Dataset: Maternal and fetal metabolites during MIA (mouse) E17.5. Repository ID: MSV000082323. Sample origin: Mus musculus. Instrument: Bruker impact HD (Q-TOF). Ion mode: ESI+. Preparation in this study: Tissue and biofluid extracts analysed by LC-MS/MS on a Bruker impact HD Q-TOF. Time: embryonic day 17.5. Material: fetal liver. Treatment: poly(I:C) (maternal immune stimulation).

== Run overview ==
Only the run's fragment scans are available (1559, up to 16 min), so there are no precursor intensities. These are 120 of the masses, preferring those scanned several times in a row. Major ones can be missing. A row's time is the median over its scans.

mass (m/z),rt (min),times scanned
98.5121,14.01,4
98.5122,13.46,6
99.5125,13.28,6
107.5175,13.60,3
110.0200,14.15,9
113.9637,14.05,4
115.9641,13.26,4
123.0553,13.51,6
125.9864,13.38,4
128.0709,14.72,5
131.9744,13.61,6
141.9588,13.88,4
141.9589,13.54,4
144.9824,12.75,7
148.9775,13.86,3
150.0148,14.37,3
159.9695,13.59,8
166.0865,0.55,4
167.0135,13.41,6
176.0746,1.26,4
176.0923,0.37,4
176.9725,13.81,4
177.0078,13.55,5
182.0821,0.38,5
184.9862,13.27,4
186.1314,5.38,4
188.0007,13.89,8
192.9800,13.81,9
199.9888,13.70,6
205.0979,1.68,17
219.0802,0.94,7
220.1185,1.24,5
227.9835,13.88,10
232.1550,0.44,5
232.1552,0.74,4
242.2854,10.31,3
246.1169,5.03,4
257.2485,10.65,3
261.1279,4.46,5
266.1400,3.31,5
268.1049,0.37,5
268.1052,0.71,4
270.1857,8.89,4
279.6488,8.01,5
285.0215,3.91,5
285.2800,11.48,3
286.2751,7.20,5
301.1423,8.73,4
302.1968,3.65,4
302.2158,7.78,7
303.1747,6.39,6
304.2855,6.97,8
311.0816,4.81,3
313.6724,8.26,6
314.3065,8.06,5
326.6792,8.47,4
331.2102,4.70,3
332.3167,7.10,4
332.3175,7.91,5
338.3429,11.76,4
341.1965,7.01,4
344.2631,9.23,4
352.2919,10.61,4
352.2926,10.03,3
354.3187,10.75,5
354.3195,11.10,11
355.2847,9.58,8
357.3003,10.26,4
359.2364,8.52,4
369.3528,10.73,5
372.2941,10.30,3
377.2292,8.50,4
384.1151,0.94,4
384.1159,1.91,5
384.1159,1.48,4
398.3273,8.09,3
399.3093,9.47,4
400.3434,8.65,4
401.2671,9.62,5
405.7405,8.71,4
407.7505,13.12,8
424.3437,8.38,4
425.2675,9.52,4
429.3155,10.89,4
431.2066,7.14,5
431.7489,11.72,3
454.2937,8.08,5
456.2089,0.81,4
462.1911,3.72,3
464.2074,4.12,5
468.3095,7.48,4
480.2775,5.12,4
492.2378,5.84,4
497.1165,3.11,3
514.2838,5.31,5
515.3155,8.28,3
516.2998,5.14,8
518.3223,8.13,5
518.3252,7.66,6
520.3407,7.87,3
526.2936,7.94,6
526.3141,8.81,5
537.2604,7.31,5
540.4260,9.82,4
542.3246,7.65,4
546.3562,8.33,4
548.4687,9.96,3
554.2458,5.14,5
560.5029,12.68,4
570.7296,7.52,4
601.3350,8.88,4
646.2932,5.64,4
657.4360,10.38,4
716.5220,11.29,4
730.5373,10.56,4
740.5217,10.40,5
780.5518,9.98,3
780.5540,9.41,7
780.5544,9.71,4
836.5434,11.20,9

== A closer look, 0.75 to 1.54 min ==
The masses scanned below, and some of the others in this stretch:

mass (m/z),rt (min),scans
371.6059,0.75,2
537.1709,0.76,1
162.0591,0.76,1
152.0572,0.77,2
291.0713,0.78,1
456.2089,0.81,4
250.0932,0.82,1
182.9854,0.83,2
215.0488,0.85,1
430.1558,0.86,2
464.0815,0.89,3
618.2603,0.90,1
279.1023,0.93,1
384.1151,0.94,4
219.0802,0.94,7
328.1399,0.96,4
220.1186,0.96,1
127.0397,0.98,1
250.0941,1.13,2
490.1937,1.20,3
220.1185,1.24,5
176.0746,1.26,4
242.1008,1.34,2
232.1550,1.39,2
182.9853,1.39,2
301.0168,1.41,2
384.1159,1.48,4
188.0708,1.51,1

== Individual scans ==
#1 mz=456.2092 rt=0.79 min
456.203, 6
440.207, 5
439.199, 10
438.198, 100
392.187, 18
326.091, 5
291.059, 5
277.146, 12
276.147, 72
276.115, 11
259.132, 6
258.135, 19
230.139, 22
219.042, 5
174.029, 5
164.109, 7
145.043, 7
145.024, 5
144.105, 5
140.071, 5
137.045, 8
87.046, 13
Neutral losses: H2O to 438.198, C6H12O6 to 276.147.

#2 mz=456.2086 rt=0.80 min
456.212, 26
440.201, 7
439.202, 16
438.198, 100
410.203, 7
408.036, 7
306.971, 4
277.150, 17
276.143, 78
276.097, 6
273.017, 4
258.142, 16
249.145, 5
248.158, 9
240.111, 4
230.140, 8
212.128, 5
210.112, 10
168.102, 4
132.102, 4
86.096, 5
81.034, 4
Neutral losses: H2O to 438.198.

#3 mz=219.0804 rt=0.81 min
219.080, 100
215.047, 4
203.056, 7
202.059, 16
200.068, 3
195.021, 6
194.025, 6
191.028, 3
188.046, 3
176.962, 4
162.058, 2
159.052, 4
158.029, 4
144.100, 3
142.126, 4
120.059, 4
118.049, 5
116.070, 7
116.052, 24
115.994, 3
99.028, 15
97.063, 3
Best ion formula, uncertain: C8H15N2O3S+. A better scan would help confirm this.

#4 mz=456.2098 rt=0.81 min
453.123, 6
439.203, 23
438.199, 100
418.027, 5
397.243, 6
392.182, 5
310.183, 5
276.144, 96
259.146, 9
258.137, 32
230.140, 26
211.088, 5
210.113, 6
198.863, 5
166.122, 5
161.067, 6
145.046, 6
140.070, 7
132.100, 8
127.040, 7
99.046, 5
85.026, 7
Neutral losses: H2O to 438.199. Fragments with one fitting formula: 127.040 C6H7O3+.

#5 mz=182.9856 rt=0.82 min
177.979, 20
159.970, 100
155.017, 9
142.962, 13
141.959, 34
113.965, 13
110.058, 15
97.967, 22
Likely inorganic or metal-containing ion.

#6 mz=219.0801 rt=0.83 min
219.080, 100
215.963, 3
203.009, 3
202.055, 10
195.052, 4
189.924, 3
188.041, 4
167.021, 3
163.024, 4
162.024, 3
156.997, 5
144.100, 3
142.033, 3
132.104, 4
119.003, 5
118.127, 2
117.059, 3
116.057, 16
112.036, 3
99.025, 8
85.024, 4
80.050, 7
Best ion formula, uncertain: C8H15N2O3S+. A better scan would help confirm this.

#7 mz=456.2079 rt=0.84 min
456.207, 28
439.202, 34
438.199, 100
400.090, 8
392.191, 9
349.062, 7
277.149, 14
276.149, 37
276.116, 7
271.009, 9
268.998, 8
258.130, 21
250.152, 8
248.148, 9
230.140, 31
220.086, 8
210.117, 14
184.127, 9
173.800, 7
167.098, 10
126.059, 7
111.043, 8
Likely formula C18H33NO12 ([M+H]+, ion C18H34NO12+). A better scan would help confirm this.
Structure candidates for C18H33NO12 [M+H]+, most likely first: CC(C)CC(NCC1(O)OCC(O)C(OC2OC(CO)C(O)C(O)C2O)C1O)C(=O)O: 0.26; CC(C)CC(NCC1(O)OC(CO)C(OC2OC(CO)C(O)C(O)C2O)C1O)C(=O)O: 0.16; something else: 0.58
Assigned peaks: 456.207: precursor; 438.199: C18H32NO11+ (H2O lost); 392.191: C17H30NO9+ (CH2O2 + H2O lost); 230.140: C11H20NO4+

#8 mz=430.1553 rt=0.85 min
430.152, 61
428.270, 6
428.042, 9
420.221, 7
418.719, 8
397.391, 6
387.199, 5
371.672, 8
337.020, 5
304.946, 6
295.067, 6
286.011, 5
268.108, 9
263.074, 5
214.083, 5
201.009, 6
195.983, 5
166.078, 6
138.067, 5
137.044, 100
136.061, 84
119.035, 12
Unassigned.

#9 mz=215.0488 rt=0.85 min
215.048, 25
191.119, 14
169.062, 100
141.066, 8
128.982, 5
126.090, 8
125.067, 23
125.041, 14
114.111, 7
Best ion formula, uncertain: C8H11N2O3S+.
Assigned peaks: 215.048: precursor; 169.062: C7H9N2O3+ (CH2S lost); 141.066: C6H9N2O2+ (C2H2OS lost); 125.041: C7H9S+ (CH2N2O3 lost)

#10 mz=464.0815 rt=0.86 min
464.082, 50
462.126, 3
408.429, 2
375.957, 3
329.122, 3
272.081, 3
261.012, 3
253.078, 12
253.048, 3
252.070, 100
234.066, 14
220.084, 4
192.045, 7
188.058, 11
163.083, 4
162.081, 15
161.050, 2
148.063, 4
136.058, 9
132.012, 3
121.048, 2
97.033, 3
Tentative: 2-[[9-[(2S,3S,4R,5R)-3,4-dihydroxy-5-(phosphonooxymethyl)oxolan-2-yl]purin-6-yl]amino]butanedioic acid (C14H18N5O11P, [M+H]+), O=C(O)CC(Nc1ncnc2c1ncn2C1OC(COP(=O)(O)O)C(O)C1O)C(=O)O, or a close isomer. (Purine nucleotides).
Assigned peaks: 464.082: precursor; 253.078: C6H13N4O7+; 234.066: C7H13N3O4P+; 188.058: C8H6N5O+

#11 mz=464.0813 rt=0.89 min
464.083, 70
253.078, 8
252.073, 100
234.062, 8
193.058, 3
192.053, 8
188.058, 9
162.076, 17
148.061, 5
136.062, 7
Level 2: 2-[[9-[(2S,3S,4R,5R)-3,4-dihydroxy-5-(phosphonooxymethyl)oxolan-2-yl]purin-6-yl]amino]butanedioic acid | C14H18N5O11P | [M+H]+ | O=C(O)CC(Nc1ncnc2c1ncn2C1OC(COP(=O)(O)O)C(O)C1O)C(=O)O.
Assigned peaks: 464.083: precursor; 192.053: C7H6N5O2+; 188.058: C8H6N5O+; 162.076: C6H12NO4+; 136.062: C5H6N5+ protonated adenine

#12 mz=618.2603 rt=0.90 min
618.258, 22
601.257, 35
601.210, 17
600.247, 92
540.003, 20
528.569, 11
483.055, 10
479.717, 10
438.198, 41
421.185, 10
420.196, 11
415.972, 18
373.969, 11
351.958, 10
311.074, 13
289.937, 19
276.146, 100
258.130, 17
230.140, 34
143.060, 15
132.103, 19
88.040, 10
Likely formula C24H43NO17 ([M+H]+, ion C24H44NO17+). A better scan would help confirm this.
Assigned peaks: 618.258: precursor; 601.257: C24H43NO16+•; 438.198: C18H32NO11+ (C6H12O6 lost); 421.185: C22H29O8+; 276.146: C12H22NO6+; 258.130: C19H16N+; 230.140: C11H20NO4+; 132.103: C6H14NO2+; 88.040: C3H6NO2+

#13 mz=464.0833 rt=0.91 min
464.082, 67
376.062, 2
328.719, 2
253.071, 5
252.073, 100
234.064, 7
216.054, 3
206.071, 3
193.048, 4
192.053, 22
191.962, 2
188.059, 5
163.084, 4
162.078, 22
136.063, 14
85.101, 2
Level 3: C14H18N5O11P | [M+H]+ | 2-[[9-[(2S,3S,4R,5R)-3,4-dihydroxy-5-(phosphonooxymethyl)oxolan-2-yl]purin-6-yl]amino]butanedioic acid or isomer | O=C(O)CC(Nc1ncnc2c1ncn2C1OC(COP(=O)(O)O)C(O)C1O)C(=O)O.
Assigned peaks: 464.082: precursor; 206.071: C13H8N3+; 192.053: C7H6N5O2+; 162.078: C7H8N5+; 136.063: C5H6N5+

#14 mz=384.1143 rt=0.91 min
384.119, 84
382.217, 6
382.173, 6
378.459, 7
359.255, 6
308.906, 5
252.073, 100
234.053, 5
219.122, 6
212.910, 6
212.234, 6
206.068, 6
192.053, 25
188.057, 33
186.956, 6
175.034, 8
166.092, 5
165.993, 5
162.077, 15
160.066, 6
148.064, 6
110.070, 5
C14H17N5O8, [M+H]+: S-N6-succinyladenosine or an isomer (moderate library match). O=C(O)CC(Nc1ncnc2c1ncn2C1OC(CO)C(O)C1O)C(=O)O. Class: Purine nucleosides.
Assigned peaks: 384.119: precursor; 252.073: C9H10N5O4+ (C5H8O4 lost); 206.068: C8H8N5O2+ (C6H10O6 lost); 192.053: C7H6N5O2+ (C7H12O6 lost); 188.057: C8H6N5O+ (C6H12O7 lost)

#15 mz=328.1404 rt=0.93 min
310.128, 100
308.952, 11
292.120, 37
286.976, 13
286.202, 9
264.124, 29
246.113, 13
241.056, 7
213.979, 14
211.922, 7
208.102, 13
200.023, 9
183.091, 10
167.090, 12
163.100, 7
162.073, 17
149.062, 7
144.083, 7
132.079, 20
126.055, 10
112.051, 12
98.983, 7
Best ion formula, uncertain: C15H22NO7+.
Assigned peaks: 310.128: C15H20NO6+ (H2O lost); 292.120: C15H18NO5+ (2 H2O lost); 264.124: C14H18NO4+ (CH2O2 + H2O lost); 246.113: C14H16NO3+; 126.055: C6H8NO2+

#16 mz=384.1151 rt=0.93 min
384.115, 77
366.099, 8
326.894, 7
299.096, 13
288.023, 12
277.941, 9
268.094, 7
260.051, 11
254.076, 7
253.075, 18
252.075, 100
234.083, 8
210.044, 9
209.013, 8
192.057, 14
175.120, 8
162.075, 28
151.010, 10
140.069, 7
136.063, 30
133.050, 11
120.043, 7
Likely S-N6-succinyladenosine, O=C(O)CC(Nc1ncnc2c1ncn2C1OC(CO)C(O)C1O)C(=O)O (C14H17N5O8, [M+H]+).
Structure candidates for C14H17N5O8 [M+H]+, most likely first: S-N6-succinyladenosine, O=C(O)CC(Nc1ncnc2c1ncn2C1OC(CO)C(O)C1O)C(=O)O: 0.87; something else: 0.13
Assigned peaks: 384.115: precursor; 288.023: C7H6N5O8+ (C7H12 lost); 268.094: C11H14N3O5+ (C3H4N2O3 lost); 234.083: C6H12N5O5+ (C8H6O3 lost); 136.063: C5H6N5+ protonated adenine

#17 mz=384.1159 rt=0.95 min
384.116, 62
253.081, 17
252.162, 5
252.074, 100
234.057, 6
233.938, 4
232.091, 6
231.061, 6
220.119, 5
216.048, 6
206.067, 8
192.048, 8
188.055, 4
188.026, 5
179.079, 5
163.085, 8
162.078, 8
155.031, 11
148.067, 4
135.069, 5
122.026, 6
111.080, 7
Tentative: S-N6-succinyladenosine (C14H17N5O8, [M+H]+), O=C(O)CC(Nc1ncnc2c1ncn2C1OC(CO)C(O)C1O)C(=O)O, or a close isomer.
Assigned peaks: 384.116: precursor; 252.074: C9H10N5O4+ (C5H8O4 lost); 188.055: C7H10NO5+ (C7H8N4O3 lost); 162.078: C7H8N5+

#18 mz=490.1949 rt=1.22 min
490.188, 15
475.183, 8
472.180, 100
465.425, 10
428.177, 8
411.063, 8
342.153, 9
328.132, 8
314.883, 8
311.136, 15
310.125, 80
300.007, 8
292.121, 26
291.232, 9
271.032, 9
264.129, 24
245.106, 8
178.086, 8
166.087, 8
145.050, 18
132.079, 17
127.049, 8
Best ion formula, uncertain: C21H32NO12+. A better scan would help confirm this.

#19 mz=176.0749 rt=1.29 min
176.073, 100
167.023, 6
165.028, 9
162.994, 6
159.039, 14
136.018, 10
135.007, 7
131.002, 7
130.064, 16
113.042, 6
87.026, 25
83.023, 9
The ion is C7H14NO2S+. A better scan would help confirm this.

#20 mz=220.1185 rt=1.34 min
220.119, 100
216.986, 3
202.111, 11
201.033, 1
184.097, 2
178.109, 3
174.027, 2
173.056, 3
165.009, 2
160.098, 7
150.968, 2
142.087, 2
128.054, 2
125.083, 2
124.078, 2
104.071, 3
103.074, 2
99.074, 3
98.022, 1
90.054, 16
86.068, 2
Likely formula C9H17NO5 ([M+H]+, ion C9H18NO5+).

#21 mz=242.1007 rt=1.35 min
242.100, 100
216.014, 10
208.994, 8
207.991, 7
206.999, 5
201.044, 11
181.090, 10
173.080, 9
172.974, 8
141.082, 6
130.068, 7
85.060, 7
Best ion formula, uncertain: C9H17NNaO5+. Another ion of the same compound would help confirm this.

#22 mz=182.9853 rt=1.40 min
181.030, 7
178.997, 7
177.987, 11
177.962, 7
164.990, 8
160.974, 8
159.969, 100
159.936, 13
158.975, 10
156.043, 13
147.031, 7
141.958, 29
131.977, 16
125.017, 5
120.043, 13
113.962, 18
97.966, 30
Likely inorganic or metal-containing ion.

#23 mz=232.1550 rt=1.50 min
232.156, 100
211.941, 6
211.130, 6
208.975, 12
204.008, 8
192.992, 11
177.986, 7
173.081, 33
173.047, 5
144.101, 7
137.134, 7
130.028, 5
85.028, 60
The ion is C11H22NO4+.
Assigned peaks: 232.156: precursor; 173.081: C8H13O4+ (C3H9N lost); 85.028: C4H5O2+ (C7H17NO2 lost)

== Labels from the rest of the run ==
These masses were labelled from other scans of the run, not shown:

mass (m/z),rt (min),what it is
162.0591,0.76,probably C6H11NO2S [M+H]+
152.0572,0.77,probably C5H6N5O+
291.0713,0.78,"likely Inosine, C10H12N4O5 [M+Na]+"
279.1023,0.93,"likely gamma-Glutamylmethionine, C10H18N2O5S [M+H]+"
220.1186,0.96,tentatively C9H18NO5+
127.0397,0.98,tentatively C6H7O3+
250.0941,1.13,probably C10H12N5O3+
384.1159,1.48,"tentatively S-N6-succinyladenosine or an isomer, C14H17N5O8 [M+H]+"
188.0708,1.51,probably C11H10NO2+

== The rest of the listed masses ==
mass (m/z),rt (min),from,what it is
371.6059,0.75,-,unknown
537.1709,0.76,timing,probably [2M+H]+ of the molecule that gives 291.0713 (likely Inosine)
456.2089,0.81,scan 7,probably C18H33NO12 [M+H]+
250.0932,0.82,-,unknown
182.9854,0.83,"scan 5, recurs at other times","probably an inorganic or metal-containing ion (perhaps background, or a peak's tail)"
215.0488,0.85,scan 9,tentatively C8H11N2O3S+
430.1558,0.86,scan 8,unknown
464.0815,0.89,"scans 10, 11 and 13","putatively 2-[[9-[(2S,3S,4R,5R)-3,4-dihydroxy-5-(phosphonooxymethyl)oxolan-2-yl]purin-6-yl]amino]butanedioic acid, C14H18N5O11P [M+H]+"
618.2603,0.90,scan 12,probably C24H43NO17 [M+H]+
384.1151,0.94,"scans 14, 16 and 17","likely S-N6-succinyladenosine, C14H17N5O8 [M+H]+"
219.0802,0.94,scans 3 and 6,tentatively C8H15N2O3S+
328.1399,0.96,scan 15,tentatively C15H22NO7+
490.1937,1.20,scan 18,tentatively C21H32NO12+
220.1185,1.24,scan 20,probably C9H17NO5 [M+H]+
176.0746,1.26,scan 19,probably C7H14NO2S+
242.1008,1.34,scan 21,tentatively C9H17NNaO5+
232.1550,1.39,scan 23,C11H22NO4+
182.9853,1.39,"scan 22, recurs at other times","probably an inorganic or metal-containing ion (perhaps background, or a peak's tail)"
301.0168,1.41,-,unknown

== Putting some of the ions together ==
- At 0.78 min, 2 masses probably come from one molecule, likely Inosine (C10H12N4O5): 291.0713 [M+Na]+ and 537.1709 [2M+H]+.